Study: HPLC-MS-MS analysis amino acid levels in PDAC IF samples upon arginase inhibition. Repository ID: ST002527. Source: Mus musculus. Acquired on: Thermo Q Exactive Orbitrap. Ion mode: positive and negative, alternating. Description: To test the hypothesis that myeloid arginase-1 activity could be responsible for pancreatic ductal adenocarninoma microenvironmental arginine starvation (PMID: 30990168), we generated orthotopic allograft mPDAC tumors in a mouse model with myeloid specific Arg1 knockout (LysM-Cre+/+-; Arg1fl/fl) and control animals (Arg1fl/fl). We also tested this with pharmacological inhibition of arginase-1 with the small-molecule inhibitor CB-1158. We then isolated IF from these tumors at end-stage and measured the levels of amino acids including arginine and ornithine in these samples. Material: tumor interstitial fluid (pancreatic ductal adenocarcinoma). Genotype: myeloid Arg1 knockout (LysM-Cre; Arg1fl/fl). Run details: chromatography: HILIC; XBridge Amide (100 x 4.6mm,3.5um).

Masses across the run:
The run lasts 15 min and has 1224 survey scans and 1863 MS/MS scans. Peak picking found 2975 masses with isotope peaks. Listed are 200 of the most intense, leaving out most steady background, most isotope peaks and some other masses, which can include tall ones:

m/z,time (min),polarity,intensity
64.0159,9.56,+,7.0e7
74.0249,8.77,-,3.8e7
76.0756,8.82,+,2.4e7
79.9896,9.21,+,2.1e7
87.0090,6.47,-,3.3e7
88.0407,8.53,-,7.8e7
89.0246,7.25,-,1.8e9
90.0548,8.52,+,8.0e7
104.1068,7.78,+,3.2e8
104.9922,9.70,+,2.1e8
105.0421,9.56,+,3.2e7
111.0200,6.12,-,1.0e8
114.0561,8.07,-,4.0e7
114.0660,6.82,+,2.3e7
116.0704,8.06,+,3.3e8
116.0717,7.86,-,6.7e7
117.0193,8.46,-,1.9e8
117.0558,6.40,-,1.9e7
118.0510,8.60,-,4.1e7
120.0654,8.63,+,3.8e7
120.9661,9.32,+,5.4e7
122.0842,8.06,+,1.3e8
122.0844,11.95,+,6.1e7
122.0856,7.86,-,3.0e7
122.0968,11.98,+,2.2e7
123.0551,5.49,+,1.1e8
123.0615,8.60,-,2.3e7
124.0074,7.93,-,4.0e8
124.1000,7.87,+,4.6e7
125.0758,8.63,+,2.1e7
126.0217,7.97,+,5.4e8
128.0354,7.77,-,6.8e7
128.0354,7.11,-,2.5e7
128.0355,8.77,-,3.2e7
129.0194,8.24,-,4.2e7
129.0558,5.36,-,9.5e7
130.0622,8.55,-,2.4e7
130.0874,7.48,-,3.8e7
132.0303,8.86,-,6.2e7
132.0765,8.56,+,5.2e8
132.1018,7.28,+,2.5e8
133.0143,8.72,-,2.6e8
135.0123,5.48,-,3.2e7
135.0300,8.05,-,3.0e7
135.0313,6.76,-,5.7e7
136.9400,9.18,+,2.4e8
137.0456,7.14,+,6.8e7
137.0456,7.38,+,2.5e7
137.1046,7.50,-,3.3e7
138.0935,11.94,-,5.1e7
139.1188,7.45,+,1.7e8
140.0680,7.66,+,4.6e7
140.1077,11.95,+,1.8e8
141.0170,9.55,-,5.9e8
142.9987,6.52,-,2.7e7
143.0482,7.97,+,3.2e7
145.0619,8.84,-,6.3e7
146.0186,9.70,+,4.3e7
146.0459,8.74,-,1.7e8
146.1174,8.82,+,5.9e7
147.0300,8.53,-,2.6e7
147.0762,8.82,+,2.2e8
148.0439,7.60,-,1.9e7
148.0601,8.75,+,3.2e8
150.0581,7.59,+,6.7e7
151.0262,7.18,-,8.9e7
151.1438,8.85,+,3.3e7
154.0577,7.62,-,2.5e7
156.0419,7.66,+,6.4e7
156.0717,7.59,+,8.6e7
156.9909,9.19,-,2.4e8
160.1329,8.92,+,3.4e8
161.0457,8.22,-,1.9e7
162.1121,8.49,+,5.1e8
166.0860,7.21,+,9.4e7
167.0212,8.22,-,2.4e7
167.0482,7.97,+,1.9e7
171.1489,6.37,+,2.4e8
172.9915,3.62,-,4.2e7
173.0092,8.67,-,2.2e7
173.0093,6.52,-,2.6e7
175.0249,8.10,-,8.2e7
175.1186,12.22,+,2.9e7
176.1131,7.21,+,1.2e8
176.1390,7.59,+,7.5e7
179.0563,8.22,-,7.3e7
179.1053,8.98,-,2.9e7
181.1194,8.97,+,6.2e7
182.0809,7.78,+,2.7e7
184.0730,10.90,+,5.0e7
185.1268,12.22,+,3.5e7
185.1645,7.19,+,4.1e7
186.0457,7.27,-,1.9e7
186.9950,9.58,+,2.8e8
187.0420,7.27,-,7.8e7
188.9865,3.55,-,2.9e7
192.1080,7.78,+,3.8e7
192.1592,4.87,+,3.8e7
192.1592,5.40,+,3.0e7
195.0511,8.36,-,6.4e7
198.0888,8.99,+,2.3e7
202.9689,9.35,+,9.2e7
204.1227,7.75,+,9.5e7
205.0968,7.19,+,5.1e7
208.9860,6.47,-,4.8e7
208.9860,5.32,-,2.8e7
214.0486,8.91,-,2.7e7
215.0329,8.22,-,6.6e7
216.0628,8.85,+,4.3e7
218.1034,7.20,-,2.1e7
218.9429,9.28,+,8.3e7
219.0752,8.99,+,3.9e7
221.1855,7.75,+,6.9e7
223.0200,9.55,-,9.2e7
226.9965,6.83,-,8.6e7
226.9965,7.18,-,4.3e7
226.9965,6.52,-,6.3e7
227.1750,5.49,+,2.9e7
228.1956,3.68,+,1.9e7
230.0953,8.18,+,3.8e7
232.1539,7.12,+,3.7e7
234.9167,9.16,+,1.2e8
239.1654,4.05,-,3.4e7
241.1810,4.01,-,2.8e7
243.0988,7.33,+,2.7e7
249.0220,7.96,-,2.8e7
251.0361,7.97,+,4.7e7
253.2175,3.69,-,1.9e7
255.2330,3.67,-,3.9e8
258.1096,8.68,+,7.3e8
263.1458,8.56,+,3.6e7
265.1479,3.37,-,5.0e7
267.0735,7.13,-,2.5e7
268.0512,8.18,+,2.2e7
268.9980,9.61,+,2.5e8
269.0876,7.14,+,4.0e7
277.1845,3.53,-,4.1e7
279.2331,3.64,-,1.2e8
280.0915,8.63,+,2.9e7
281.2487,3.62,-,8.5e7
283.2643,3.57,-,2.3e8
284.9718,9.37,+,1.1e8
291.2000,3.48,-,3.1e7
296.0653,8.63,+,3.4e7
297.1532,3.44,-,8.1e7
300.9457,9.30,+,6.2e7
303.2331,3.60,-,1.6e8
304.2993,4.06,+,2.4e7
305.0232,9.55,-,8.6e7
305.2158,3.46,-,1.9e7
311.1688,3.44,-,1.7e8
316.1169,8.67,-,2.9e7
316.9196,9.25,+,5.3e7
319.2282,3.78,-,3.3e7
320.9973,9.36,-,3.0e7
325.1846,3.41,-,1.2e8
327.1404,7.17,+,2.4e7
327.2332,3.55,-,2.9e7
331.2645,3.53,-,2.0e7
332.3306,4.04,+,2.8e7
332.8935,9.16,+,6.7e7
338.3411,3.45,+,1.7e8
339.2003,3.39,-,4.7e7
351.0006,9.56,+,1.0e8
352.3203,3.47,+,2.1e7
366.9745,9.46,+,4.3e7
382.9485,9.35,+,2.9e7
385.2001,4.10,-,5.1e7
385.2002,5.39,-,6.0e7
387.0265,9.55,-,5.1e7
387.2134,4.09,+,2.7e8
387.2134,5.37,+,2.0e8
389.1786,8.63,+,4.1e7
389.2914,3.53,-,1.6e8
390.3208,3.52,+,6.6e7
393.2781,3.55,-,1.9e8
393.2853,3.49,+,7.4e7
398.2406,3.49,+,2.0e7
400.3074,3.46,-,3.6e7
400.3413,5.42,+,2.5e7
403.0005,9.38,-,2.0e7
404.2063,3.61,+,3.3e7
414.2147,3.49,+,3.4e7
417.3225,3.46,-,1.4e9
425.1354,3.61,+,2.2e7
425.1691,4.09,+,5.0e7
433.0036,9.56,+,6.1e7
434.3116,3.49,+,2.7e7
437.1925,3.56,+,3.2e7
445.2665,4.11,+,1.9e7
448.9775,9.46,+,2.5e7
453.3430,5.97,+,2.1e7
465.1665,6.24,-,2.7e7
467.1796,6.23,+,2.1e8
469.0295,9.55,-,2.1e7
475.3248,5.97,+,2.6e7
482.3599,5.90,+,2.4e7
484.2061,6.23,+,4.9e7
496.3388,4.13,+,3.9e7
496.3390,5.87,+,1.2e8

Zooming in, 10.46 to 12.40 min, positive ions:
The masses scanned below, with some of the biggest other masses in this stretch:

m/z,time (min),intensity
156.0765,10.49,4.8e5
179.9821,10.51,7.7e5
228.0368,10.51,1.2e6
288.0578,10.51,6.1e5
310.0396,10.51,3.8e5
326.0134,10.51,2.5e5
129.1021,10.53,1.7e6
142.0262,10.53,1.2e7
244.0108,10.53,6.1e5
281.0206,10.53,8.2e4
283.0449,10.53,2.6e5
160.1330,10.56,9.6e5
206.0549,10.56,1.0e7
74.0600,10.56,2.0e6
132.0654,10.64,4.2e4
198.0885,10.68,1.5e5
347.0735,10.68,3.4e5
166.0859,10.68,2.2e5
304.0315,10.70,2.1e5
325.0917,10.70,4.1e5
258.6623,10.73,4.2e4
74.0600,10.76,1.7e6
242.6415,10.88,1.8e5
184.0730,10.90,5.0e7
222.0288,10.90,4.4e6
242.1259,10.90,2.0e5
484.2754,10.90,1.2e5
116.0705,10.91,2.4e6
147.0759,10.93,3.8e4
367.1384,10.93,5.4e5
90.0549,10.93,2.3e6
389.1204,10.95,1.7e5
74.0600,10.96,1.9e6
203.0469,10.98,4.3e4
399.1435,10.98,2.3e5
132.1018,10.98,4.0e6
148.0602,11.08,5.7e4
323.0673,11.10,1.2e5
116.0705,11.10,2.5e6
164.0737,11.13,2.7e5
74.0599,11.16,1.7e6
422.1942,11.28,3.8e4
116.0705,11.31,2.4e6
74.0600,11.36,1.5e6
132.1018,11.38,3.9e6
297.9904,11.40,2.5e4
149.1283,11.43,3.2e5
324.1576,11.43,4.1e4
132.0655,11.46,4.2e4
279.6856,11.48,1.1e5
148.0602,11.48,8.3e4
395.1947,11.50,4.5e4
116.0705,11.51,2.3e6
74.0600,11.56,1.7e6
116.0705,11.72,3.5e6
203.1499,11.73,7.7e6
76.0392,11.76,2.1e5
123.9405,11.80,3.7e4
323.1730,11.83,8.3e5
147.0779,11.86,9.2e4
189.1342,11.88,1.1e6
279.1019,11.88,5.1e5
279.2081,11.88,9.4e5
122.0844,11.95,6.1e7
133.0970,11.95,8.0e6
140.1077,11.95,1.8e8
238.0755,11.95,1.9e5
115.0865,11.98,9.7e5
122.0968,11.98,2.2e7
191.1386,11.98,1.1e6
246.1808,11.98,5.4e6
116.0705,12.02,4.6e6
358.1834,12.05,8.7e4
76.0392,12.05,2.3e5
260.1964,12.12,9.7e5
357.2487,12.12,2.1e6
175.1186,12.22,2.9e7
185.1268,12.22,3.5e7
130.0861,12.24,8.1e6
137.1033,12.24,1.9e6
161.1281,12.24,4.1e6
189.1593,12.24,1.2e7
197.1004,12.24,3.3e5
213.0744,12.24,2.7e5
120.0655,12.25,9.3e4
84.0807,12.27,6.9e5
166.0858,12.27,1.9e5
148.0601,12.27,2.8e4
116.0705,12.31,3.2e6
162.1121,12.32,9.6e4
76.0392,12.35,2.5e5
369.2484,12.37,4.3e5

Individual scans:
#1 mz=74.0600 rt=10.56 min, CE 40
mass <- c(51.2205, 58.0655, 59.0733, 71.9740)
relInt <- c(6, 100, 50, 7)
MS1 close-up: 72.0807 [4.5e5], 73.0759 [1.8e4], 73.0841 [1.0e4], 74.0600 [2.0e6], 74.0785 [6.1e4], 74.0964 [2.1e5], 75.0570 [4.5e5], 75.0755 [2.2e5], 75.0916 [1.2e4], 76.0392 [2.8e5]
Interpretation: Ion formula C3H8NO+; adduct and structure open.

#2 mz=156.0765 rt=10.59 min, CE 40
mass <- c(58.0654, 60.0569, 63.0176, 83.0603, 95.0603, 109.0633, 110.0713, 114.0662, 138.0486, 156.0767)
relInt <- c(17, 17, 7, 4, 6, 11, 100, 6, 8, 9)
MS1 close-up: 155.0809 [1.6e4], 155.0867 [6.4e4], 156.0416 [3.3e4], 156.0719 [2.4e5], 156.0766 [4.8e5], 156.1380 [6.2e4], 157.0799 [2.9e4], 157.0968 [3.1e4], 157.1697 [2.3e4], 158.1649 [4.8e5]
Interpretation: [M+H]+ of C6H9N3O2, probably histidine, NC(Cc1c[nH]cn1)C(=O)O. Estimated probability 0.82.
Possible structures for C6H9N3O2 [M+H]+ (probability):
- histidine, NC(Cc1c[nH]cn1)C(=O)O (82%)
- not listed (18%)
Assigned peaks:
- 58.0654 = C3H8N+ (C3H2N2O2 lost)
- 83.0603 = C4H7N2+ (piece *Cc1c[nH]cn1)
- 95.0603 = C5H7N2+ (CH3NO2 lost)
- 109.0633 = C5H7N3+•
- 110.0713 = C5H8N3+ histidine immonium
- 114.0662 = C4H8N3O+ (C2H2O lost)
- 156.0767 = precursor

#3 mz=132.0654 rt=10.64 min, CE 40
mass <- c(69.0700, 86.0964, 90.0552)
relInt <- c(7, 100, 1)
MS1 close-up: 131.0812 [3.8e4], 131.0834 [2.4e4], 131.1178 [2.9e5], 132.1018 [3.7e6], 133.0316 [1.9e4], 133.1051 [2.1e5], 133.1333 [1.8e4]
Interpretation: Ion formula C5H10NO3+; adduct and structure open. A better scan would help confirm this. Some main peaks are unassigned, so the spectrum may be mixed. The spectrum may be mixed.

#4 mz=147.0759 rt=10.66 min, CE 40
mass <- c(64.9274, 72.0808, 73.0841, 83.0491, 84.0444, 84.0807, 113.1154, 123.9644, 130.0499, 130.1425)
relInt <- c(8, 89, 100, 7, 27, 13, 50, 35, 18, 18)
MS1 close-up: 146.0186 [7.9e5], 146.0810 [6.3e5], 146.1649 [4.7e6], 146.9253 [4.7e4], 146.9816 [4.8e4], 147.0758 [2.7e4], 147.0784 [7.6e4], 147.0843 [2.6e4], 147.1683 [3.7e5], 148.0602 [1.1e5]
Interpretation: Ion formula C5H11N2O3+; adduct and structure open. Some main peaks are unassigned, so the spectrum may be mixed. The spectrum may be mixed.

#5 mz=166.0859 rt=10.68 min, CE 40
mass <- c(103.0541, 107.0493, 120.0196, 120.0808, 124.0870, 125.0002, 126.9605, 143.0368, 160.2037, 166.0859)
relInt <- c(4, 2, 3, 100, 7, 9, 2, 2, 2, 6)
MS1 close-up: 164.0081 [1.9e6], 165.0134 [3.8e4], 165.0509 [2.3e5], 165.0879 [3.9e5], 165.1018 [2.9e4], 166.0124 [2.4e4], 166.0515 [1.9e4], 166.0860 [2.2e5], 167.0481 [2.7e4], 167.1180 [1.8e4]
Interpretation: Likely formula C9H11NO2 ([M+H]+, ion C9H12NO2+). A better scan would help confirm this. Estimated probability 0.79.
Possible structures for C9H11NO2 [M+H]+ (probability):
- Phenylalanine, NC(Cc1ccccc1)C(=O)O (37%)
- not listed (63%)
Assigned peaks:
- 103.0541 = C8H7+ (CH5NO2 lost)
- 120.0808 = C8H10N+ (CH2O2 lost)
- 166.0859 = precursor

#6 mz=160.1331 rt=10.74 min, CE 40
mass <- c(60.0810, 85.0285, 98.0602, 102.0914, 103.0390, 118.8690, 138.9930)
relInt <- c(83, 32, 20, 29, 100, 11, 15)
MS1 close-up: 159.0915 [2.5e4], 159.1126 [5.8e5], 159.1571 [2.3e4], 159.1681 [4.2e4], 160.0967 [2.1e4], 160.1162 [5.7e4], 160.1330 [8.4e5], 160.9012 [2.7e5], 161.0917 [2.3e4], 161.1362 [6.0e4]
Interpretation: Ion formula C8H18NO2+; adduct and structure open. Estimated probability 1.00.
Assigned peaks:
- 60.0810 = C3H10N+ (C5H8O2 lost)
- 85.0285 = C4H5O2+
- 98.0602 = C5H8NO+
- 102.0914 = C5H12NO+ (C3H6O lost)

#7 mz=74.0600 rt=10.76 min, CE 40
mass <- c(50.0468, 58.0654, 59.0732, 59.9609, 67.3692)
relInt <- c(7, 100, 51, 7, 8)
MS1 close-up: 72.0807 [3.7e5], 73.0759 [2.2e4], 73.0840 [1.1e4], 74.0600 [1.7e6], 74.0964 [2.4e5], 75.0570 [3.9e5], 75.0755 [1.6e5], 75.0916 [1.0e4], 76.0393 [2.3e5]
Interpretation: Ion formula C3H8NO+; adduct and structure open.

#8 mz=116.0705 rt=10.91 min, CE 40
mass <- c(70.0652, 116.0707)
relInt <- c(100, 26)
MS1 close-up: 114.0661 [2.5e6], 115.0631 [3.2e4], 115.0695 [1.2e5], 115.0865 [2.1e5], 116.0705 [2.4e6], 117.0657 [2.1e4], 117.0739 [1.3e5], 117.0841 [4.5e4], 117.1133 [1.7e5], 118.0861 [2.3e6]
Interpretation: [M+H]+ of C5H9NO2: Proline, O=C(O)C1CCCN1. Estimated probability 0.90. Class: Carboxylic acids and derivatives. A better scan would help confirm this.
Possible structures for C5H9NO2 [M+H]+ (probability):
- Proline, O=C(O)C1CCCN1 (90%)
- not listed (10%)
Assigned peaks:
- 70.0652 = C4H8N+ pyrrolinium (proline/pyrrolidine immonium)
- 116.0707 = precursor

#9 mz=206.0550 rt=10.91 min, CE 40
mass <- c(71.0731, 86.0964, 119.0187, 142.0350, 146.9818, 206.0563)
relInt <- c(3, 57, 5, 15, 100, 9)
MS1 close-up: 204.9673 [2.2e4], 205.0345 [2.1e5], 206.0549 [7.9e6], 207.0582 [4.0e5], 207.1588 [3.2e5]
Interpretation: [M+Na]+ of C5H14NO4P, probably Phosphocholine, C[N+](C)(C)CCOP(=O)([O-])O. Estimated probability 0.88.
Possible structures for C5H14NO4P [M+Na]+ (probability):
- Phosphocholine, C[N+](C)(C)CCOP(=O)([O-])O (88%)
- not listed (12%)
Assigned peaks:
- 86.0964 = C5H12N+ (H2NaO4P lost)
- 146.9818 = C2H5NaO4P+ (C3H9N lost)
- 206.0563 = precursor

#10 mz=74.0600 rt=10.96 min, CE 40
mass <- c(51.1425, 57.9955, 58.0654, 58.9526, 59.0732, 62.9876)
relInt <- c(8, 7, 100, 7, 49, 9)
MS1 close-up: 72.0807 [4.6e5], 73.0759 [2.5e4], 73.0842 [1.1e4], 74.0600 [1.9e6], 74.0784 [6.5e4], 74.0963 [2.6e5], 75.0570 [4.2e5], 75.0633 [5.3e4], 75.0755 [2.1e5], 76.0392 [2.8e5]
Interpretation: Ion formula C3H8NO+; adduct and structure open.

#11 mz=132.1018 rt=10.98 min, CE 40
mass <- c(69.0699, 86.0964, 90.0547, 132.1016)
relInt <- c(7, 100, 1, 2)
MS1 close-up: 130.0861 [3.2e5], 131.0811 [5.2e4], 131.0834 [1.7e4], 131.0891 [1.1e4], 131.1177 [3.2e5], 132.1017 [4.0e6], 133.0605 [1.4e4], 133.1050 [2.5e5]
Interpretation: Likely formula C6H13NO2 ([M+H]+, ion C6H14NO2+). Estimated probability 0.77. Class: Carboxylic acids and derivatives.
Possible structures for C6H13NO2 [M+H]+ (probability):
- Leucine, CC(C)CC(N)C(=O)O (34%)
- Isoleucine, CCC(C)C(N)C(=O)O (8%)
- Norleucine, CCCCC(N)C(=O)O (4%)
- not listed (54%)
Assigned peaks:
- 69.0699 = C5H9+ (CH5NO2 lost)
- 86.0964 = C5H12N+ (CH2O2 lost)
- 132.1016 = precursor

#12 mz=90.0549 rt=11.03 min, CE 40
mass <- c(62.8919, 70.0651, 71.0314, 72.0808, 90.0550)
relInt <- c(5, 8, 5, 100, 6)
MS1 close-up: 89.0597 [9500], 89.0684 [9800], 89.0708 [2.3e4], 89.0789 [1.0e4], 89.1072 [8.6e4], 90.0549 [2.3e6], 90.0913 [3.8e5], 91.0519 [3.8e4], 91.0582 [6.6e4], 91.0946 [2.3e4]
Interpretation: Ion formula C3H8NO2+; adduct and structure open. Some main peaks are unassigned, so the spectrum may be mixed.

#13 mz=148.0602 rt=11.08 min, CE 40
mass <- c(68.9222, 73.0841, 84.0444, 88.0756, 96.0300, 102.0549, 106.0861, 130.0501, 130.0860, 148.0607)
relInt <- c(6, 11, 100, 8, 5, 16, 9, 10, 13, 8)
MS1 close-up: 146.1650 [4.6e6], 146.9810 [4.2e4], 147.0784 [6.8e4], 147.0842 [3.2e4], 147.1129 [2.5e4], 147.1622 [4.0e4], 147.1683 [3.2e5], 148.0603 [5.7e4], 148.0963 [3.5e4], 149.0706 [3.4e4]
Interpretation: Likely glutamic acid, NC(CCC(=O)O)C(=O)O or a close isomer (C5H9NO4, [M+H]+). Estimated probability 0.71. Class: Carboxylic acids and derivatives. The spectrum may be mixed.
Possible structures for C5H9NO4 [M+H]+ (probability):
- glutamic acid, NC(CCC(=O)O)C(=O)O (45%)
- not listed (55%)
Assigned peaks:
- 84.0444 = C4H6NO+ (CH2O2 + H2O lost)
- 96.0300 = CH6NO4+ (C4H4 lost)
- 102.0549 = C4H8NO2+ (CH2O2 lost)
- 130.0501 = C5H8NO3+ (H2O lost)
- 148.0607 = precursor

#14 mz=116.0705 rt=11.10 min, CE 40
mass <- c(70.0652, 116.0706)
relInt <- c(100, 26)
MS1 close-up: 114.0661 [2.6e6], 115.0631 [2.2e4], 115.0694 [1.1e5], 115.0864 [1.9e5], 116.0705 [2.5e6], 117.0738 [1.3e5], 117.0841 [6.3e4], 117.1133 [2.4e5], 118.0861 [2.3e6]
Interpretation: [M+H]+ of C5H9NO2: Proline, O=C(O)C1CCCN1. Estimated probability 0.90. Class: Carboxylic acids and derivatives. A better scan would help confirm this.
Possible structures for C5H9NO2 [M+H]+ (probability):
- Proline, O=C(O)C1CCCN1 (90%)
- not listed (10%)
Assigned peaks:
- 70.0652 = C4H8N+ pyrrolinium (proline/pyrrolidine immonium)
- 116.0706 = precursor

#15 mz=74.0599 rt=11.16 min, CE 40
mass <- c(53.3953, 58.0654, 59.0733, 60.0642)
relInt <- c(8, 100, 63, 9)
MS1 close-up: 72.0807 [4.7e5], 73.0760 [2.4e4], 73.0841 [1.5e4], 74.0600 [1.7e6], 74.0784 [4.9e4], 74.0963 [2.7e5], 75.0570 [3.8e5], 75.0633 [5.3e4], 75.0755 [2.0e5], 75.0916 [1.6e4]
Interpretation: Ion formula C3H8NO+; adduct and structure open.

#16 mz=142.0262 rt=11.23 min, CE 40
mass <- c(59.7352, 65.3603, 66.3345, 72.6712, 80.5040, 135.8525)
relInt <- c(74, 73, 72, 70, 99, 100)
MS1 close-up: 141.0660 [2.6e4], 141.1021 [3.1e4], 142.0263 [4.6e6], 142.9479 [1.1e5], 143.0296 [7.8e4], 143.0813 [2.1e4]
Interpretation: Ion formula probably C2H9NO4P+. A better scan would help confirm this. Some main peaks are unassigned, so the spectrum may be mixed.

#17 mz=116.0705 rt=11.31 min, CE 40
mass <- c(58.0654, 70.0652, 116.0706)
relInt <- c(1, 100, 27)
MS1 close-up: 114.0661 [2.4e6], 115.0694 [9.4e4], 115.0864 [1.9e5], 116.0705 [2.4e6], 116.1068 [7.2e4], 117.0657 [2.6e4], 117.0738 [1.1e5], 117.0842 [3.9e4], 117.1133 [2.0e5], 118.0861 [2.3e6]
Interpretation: Likely Proline, O=C(O)C1CCCN1 or a close isomer (C5H9NO2, [M+H]+). Estimated probability 0.84.
Possible structures for C5H9NO2 [M+H]+ (probability):
- Proline, O=C(O)C1CCCN1 (49%)
- not listed (51%)
Assigned peaks:
- 70.0652 = C4H8N+ (CH2O2 lost)
- 116.0706 = precursor

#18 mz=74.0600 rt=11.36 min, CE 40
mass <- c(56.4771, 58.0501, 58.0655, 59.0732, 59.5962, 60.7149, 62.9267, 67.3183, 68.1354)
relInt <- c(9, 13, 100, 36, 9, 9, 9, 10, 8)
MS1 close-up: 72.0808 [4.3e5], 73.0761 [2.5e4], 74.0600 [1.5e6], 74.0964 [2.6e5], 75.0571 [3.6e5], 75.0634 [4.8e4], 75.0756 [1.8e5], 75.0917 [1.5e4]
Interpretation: Ion formula C3H8NO+; adduct and structure open.

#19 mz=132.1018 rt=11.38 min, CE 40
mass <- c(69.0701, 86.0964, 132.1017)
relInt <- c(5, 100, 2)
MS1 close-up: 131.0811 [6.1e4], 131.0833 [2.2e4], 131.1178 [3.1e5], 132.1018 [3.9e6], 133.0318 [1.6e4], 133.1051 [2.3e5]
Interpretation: Tentatively Isoleucine, CCC(C)C(N)C(=O)O or a related isomer (C6H13NO2, [M+H]+). Estimated probability 0.53.
Possible structures for C6H13NO2 [M+H]+ (probability):
- Isoleucine, CCC(C)C(N)C(=O)O (26%)
- Leucine, CC(C)CC(N)C(=O)O (9%)
- Norleucine, CCCCC(N)C(=O)O (3%)
- not listed (62%)
Assigned peaks:
- 69.0701 = C5H9+ (CH5NO2 lost)
- 86.0964 = C5H12N+ (CH2O2 lost)
- 132.1017 = precursor

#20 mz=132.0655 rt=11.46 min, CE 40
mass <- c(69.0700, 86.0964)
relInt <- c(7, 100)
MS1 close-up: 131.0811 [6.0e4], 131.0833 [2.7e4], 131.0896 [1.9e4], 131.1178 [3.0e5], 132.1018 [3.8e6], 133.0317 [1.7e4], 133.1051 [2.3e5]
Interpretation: Ion formula C5H10NO3+; adduct and structure open. A better scan would help confirm this. Some main peaks are unassigned, so the spectrum may be mixed. The spectrum may be mixed.

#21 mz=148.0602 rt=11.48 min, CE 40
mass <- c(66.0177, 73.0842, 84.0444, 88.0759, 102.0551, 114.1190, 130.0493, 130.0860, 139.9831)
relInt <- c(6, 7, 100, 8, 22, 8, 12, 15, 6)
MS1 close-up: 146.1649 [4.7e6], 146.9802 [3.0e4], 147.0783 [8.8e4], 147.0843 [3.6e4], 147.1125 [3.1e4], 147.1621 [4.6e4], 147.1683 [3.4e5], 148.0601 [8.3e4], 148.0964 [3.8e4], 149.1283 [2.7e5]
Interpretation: Likely glutamic acid, NC(CCC(=O)O)C(=O)O or a close isomer (C5H9NO4, [M+H]+). Estimated probability 0.72. Class: Carboxylic acids and derivatives.
Possible structures for C5H9NO4 [M+H]+ (probability):
- glutamic acid, NC(CCC(=O)O)C(=O)O (45%)
- not listed (55%)
Assigned peaks:
- 84.0444 = C4H6NO+ (CH2O2 + H2O lost)
- 102.0551 = C4H8NO2+ (CH2O2 lost)
- 130.0493 = C5H8NO3+ (H2O lost)

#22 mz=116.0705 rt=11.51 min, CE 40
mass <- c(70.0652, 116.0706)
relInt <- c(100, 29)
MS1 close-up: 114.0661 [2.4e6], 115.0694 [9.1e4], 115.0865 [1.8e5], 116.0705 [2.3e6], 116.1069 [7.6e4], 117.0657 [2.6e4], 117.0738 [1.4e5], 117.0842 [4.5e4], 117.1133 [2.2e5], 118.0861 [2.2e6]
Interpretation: [M+H]+ of C5H9NO2: Proline, O=C(O)C1CCCN1. Estimated probability 0.90. Class: Carboxylic acids and derivatives. A better scan would help confirm this.
Possible structures for C5H9NO2 [M+H]+ (probability):
- Proline, O=C(O)C1CCCN1 (90%)
- not listed (10%)
Assigned peaks:
- 70.0652 = C4H8N+ pyrrolinium (proline/pyrrolidine immonium)
- 116.0706 = precursor

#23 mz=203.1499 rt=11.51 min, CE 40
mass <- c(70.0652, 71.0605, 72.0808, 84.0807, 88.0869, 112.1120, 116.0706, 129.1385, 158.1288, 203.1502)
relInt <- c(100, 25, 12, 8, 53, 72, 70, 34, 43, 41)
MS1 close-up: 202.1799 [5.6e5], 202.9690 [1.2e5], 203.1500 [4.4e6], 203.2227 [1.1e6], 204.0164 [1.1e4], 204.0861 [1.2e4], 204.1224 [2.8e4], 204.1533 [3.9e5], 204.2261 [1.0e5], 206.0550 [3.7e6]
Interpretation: Tentatively Symmetric dimethylarginine, CN=C(NC)NCCCC(N)C(=O)O (C8H18N4O2, [M+H]+). Estimated probability 0.51. Class: Carboxylic acids and derivatives.
Possible structures for C8H18N4O2 [M+H]+ (probability):
- Symmetric dimethylarginine, CN=C(NC)NCCCC(N)C(=O)O (51%)
- N,N-dimethylarginine, [H]N=C(NCCCC(N)C(=O)O)N(C)C (12%)
- not listed (37%)
Assigned peaks:
- 70.0652 = C4H8N+ (C4H11N3O2 lost)
- 71.0605 = C3H7N2+ (C5H12N2O2 lost)
- 72.0808 = C4H10N+ (C4H9N3O2 lost)
- 84.0807 = C5H10N+ (C3H9N3O2 lost)
- 88.0869 = C3H10N3+ (C5H9NO2 lost)
- 112.1120 = C7H14N+ (CH5N3O2 lost)
- 116.0706 = C5H10NO2+ (C3H9N3 lost)
- 129.1385 = C7H17N2+ (CH2N2O2 lost)
- 158.1288 = C7H16N3O+ (CH3NO lost)
- 203.1502 = precursor

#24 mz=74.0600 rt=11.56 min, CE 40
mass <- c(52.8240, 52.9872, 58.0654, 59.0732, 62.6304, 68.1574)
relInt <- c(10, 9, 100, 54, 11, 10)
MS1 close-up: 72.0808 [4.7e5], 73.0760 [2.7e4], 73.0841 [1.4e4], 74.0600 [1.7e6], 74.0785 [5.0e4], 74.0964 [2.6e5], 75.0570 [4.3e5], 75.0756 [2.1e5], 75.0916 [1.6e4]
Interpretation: Ion formula C3H8NO+; adduct and structure open.

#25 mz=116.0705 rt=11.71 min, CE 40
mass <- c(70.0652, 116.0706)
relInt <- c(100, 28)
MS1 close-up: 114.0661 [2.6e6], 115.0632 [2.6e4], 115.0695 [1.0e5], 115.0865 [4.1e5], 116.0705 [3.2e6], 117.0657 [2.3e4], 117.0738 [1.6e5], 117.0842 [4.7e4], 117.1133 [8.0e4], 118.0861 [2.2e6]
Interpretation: [M+H]+ of C5H9NO2, probably Proline, O=C(O)C1CCCN1. A better scan would help confirm this. Estimated probability 0.86.
Possible structures for C5H9NO2 [M+H]+ (probability):
- Proline, O=C(O)C1CCCN1 (86%)
- not listed (14%)
Assigned peaks:
- 70.0652 = C4H8N+ pyrrolinium (proline/pyrrolidine immonium)
- 116.0706 = precursor

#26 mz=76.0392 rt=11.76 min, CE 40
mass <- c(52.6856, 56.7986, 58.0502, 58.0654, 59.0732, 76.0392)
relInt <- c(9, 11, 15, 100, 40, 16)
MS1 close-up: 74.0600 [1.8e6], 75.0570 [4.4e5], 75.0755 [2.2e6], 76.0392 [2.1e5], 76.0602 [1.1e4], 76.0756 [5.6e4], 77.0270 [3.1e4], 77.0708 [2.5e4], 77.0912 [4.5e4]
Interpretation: Ion formula C2H6NO2+; adduct and structure open. Some main peaks are unassigned, so the spectrum may be mixed.

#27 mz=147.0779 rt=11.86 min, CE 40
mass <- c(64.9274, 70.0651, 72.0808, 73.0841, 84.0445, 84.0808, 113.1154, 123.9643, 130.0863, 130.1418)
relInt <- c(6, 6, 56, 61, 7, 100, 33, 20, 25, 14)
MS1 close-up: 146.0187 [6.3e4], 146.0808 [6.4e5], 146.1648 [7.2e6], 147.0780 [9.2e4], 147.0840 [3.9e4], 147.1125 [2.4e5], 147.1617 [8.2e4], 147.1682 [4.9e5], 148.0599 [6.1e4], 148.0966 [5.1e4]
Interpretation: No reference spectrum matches. Formula: undetermined. Fragments with one fitting formula: 84.0808 C5H10N+, 84.0445 C4H6NO+, 72.0808 C4H10N+, 70.0651 C4H8N+. Commonly read as 84.0808 (lysine or pipecolate immonium), though other structures fit. The spectrum may be mixed.

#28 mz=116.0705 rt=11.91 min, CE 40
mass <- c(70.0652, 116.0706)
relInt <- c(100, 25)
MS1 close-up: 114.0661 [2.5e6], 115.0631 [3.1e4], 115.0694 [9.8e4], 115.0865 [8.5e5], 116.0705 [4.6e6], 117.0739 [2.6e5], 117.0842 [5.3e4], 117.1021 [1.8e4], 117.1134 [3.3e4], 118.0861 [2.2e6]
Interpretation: Likely formula C5H9NO2 ([M+H]+, ion C5H10NO2+). Estimated probability 0.71. Class: Carboxylic acids and derivatives. A better scan would help confirm this.
Possible structures for C5H9NO2 [M+H]+ (probability):
- Proline, O=C(O)C1CCCN1 (31%)
- Allylglycine, C=CCC(N)C(=O)O (3%)
- not listed (66%)
Assigned peaks:
- 70.0652 = C4H8N+ (CH2O2 lost)
- 116.0706 = precursor

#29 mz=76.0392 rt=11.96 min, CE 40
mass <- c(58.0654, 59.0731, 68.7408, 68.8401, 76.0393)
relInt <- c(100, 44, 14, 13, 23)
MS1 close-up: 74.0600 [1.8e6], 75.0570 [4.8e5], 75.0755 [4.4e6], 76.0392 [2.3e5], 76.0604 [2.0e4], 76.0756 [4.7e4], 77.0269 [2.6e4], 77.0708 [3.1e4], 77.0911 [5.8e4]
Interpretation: Ion formula C2H6NO2+; adduct and structure open. Some main peaks are unassigned, so the spectrum may be mixed.

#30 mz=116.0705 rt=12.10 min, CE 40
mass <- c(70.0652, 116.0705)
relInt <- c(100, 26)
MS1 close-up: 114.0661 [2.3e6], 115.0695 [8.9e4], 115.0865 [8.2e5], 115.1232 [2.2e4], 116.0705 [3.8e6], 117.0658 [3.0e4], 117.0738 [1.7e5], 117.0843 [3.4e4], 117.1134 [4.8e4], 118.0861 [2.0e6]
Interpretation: [M+H]+ of C5H9NO2: Proline, O=C(O)C1CCCN1. Estimated probability 0.90. Class: Carboxylic acids and derivatives. A better scan would help confirm this.
Possible structures for C5H9NO2 [M+H]+ (probability):
- Proline, O=C(O)C1CCCN1 (90%)
- not listed (10%)
Assigned peaks:
- 70.0652 = C4H8N+ pyrrolinium (proline/pyrrolidine immonium)
- 116.0705 = precursor

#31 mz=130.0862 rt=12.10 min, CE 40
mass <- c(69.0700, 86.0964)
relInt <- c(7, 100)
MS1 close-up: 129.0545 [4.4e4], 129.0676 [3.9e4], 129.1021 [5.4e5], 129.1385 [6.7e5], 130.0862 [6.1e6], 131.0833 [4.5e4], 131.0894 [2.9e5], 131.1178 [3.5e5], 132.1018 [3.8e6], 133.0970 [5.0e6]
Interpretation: Ion formula C6H12NO2+; adduct and structure open. Estimated probability 1.00.
Assigned peaks:
- 69.0700 = C5H9+ (CH3NO2 lost)
- 86.0964 = C5H12N+ (CO2 lost)

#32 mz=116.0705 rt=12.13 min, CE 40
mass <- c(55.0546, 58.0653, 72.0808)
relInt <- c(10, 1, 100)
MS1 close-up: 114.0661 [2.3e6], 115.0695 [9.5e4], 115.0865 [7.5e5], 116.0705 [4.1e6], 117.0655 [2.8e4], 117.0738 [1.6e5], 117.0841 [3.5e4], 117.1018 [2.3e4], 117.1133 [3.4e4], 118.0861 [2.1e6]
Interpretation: Ion formula C5H10NO2+; adduct and structure open. Estimated probability 1.00.
Assigned peaks:
- 55.0546 = C4H7+ (CH3NO2 lost)
- 72.0808 = C4H10N+ (CO2 lost)

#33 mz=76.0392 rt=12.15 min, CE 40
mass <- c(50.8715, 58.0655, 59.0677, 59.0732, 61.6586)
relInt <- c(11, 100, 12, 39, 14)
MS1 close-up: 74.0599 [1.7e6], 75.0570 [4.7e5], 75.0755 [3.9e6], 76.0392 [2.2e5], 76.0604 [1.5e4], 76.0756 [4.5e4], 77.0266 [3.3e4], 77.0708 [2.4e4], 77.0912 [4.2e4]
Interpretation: Ion formula C2H6NO2+; adduct and structure open. Some main peaks are unassigned, so the spectrum may be mixed.

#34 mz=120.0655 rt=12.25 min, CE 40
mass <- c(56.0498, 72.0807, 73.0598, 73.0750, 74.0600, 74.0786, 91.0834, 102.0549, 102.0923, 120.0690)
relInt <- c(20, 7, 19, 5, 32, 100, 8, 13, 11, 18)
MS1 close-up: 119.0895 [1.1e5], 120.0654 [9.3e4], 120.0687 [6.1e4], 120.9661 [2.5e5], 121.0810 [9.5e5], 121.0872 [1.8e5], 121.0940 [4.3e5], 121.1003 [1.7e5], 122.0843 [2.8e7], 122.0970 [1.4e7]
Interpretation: Ion formula C4H10NO3+; adduct and structure open. The spectrum may be mixed.

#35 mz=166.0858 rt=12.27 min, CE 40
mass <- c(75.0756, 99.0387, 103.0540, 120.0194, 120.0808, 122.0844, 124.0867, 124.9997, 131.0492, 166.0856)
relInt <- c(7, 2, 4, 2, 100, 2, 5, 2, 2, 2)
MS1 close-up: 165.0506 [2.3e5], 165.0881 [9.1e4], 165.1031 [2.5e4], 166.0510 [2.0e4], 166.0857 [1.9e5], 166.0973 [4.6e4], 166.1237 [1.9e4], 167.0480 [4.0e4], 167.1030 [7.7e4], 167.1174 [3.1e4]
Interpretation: Likely formula C9H11NO2 ([M+H]+, ion C9H12NO2+). A better scan would help confirm this. Estimated probability 0.79.
Possible structures for C9H11NO2 [M+H]+ (probability):
- Phenylalanine, NC(Cc1ccccc1)C(=O)O (32%)
- not listed (68%)
Assigned peaks:
- 103.0540 = C8H7+ (CH5NO2 lost)
- 120.0808 = C8H10N+ (CH2O2 lost)
- 166.0856 = precursor

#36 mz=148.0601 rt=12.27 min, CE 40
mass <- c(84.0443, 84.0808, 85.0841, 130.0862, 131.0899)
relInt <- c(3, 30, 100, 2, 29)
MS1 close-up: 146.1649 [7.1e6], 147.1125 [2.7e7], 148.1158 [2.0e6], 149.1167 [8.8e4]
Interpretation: Ion formula C5H10NO4+; adduct and structure open. Some main peaks are unassigned, so the spectrum may be mixed. The spectrum may be mixed.

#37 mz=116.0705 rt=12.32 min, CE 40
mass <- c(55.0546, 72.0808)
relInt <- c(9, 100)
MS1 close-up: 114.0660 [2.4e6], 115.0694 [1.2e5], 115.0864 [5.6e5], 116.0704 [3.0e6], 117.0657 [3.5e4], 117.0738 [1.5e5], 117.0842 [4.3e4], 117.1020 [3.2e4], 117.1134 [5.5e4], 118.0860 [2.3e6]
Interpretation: Ion formula C5H10NO2+; adduct and structure open. Estimated probability 1.00.
Assigned peaks:
- 55.0546 = C4H7+ (CH3NO2 lost)
- 72.0808 = C4H10N+ (CO2 lost)

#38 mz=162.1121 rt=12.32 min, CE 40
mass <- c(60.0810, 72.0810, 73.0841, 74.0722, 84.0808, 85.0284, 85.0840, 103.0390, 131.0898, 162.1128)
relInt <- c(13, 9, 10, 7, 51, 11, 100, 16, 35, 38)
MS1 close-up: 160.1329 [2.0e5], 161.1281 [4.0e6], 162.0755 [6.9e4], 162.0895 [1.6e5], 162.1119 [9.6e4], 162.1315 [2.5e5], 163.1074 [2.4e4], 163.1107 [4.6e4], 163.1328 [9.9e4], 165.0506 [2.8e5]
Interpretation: Ion formula probably C7H16NO3+. Some main peaks are unassigned, so the spectrum may be mixed. The spectrum may be mixed.

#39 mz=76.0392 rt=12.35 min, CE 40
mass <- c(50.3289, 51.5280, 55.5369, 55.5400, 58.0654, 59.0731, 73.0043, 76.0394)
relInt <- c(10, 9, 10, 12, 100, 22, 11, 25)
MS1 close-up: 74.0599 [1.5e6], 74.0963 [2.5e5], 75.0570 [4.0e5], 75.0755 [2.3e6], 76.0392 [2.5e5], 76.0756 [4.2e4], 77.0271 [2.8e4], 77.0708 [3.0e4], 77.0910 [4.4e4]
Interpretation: Ion formula probably C2H6NO2+. Some main peaks are unassigned, so the spectrum may be mixed.

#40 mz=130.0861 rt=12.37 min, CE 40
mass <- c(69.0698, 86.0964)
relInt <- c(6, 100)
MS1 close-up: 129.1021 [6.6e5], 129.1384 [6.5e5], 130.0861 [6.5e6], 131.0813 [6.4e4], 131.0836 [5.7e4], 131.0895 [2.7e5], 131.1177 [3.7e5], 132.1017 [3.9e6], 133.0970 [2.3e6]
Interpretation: Ion formula C6H12NO2+; adduct and structure open. Estimated probability 1.00.
Assigned peaks:
- 69.0698 = C5H9+ (CH3NO2 lost)
- 86.0964 = C5H12N+ (CO2 lost)

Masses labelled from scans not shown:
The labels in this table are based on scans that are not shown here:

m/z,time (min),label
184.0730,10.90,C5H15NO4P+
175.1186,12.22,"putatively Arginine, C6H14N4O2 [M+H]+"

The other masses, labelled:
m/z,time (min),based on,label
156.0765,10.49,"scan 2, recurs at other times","likely histidine, C6H9N3O2 [M+H]+ (perhaps background, or a peak's tail)"
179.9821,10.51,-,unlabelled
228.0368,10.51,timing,probably [M+2Na-H]+ of the molecule that gives 206.0549 (likely Phosphocholine)
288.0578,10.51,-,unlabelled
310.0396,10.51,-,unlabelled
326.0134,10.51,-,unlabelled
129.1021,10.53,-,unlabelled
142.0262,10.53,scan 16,tentatively C2H9NO4P+ (the spectrum may be mixed)
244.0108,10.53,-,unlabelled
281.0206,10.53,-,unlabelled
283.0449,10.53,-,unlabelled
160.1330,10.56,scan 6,C8H18NO2+
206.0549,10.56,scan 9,"likely Phosphocholine, C5H14NO4P [M+Na]+"
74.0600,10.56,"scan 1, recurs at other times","probably C3H8NO+ (perhaps background, or a peak's tail)"
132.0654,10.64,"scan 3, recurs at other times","probably C5H10NO3+ (the spectrum may be mixed) (perhaps background, or a peak's tail)"
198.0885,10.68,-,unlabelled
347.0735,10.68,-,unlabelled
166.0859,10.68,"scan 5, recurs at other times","probably C9H11NO2 [M+H]+ (perhaps background, or a peak's tail)"
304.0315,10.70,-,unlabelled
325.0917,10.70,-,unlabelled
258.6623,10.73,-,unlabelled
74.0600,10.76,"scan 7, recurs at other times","probably C3H8NO+ (perhaps background, or a peak's tail)"
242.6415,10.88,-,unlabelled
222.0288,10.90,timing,probably [M+K]+ of the molecule that gives 184.0730 (C5H14NO4P)
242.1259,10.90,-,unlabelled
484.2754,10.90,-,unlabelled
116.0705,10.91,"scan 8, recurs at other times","likely Proline, C5H9NO2 [M+H]+ (perhaps background, or a peak's tail)"
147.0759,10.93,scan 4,probably C5H11N2O3+ (the spectrum may be mixed)
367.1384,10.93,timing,probably [2M+H]+ of the molecule that gives 184.0730 (C5H14NO4P)
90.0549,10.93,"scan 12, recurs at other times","probably C3H8NO2+ (the spectrum may be mixed) (perhaps background, or a peak's tail)"
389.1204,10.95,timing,probably [2M+Na]+ of the molecule that gives 184.0730 (C5H14NO4P)
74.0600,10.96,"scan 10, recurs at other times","probably C3H8NO+ (perhaps background, or a peak's tail)"
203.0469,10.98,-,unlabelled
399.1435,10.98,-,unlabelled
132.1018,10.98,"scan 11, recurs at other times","probably C6H13NO2 [M+H]+ (perhaps background, or a peak's tail)"
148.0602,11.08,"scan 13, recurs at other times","likely glutamic acid or an isomer, C5H9NO4 [M+H]+ (the spectrum may be mixed) (perhaps background, or a peak's tail)"
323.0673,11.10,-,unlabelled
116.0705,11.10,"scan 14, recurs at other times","likely Proline, C5H9NO2 [M+H]+ (perhaps background, or a peak's tail)"
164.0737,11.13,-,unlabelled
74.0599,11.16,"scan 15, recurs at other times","probably C3H8NO+ (perhaps background, or a peak's tail)"
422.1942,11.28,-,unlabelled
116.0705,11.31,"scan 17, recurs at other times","likely Proline or an isomer, C5H9NO2 [M+H]+ (perhaps background, or a peak's tail)"
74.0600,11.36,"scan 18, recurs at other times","probably C3H8NO+ (perhaps background, or a peak's tail)"
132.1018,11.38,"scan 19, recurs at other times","tentatively Isoleucine or an isomer, C6H13NO2 [M+H]+ (perhaps background, or a peak's tail)"
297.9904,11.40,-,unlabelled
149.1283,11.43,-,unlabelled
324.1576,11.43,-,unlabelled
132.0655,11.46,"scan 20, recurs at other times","probably C5H10NO3+ (the spectrum may be mixed) (perhaps background, or a peak's tail)"
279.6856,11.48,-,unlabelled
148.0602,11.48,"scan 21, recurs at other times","likely glutamic acid or an isomer, C5H9NO4 [M+H]+ (perhaps background, or a peak's tail)"
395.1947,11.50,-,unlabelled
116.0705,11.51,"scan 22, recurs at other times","likely Proline, C5H9NO2 [M+H]+ (perhaps background, or a peak's tail)"
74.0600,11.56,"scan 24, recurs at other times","probably C3H8NO+ (perhaps background, or a peak's tail)"
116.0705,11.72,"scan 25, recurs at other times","likely Proline, C5H9NO2 [M+H]+ (perhaps background, or a peak's tail)"
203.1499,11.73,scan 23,"tentatively Symmetric dimethylarginine, C8H18N4O2 [M+H]+"
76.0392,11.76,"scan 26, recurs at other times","probably C2H6NO2+ (the spectrum may be mixed) (perhaps background, or a peak's tail)"
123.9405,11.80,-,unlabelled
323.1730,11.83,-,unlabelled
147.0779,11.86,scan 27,unlabelled
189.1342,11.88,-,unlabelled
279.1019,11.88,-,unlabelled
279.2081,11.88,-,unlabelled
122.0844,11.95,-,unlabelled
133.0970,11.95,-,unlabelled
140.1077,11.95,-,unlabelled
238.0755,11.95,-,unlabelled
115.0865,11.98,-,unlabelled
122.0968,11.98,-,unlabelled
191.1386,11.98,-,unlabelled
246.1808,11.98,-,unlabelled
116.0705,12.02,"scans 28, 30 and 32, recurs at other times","likely Proline, C5H9NO2 [M+H]+ (perhaps background, or a peak's tail)"
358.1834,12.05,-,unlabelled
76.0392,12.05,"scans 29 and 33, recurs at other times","probably C2H6NO2+ (the spectrum may be mixed) (perhaps background, or a peak's tail)"
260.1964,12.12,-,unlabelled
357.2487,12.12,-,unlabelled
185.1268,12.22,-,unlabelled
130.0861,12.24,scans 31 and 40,C6H12NO2+
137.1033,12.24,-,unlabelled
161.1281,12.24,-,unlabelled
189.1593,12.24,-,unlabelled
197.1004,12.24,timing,probably [M+Na]+ of the molecule that gives 175.1186 (putatively Arginine)
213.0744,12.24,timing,probably [M+K]+ of the molecule that gives 175.1186 (putatively Arginine)
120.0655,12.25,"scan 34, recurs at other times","probably C4H10NO3+ (the spectrum may be mixed) (perhaps background, or a peak's tail)"
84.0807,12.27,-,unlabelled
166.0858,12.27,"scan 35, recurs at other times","probably C9H11NO2 [M+H]+ (perhaps background, or a peak's tail)"
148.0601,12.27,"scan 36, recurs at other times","probably C5H10NO4+ (the spectrum may be mixed) (perhaps background, or a peak's tail)"
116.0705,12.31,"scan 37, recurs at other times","C5H10NO2+ (perhaps background, or a peak's tail)"
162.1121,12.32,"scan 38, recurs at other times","tentatively C7H16NO3+ (the spectrum may be mixed) (perhaps background, or a peak's tail)"
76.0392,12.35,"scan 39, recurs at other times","tentatively C2H6NO2+ (the spectrum may be mixed) (perhaps background, or a peak's tail)"
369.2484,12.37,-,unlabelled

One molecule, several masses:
- At 10.56 min, 2 masses probably come from one molecule, likely Phosphocholine (C5H14NO4P): 206.0549 [M+Na]+ and 228.0368 [M+2Na-H]+.
- At 10.90 min, 4 masses probably come from one molecule, C5H14NO4P: 184.0730 [M+H]+, 222.0288 [M+K]+, 367.1384 [2M+H]+ and 389.1204 [2M+Na]+.
- At 12.22 min, 3 masses probably come from one molecule, putatively Arginine (C6H14N4O2): 175.1186 [M+H]+, 197.1004 [M+Na]+ and 213.0744 [M+K]+.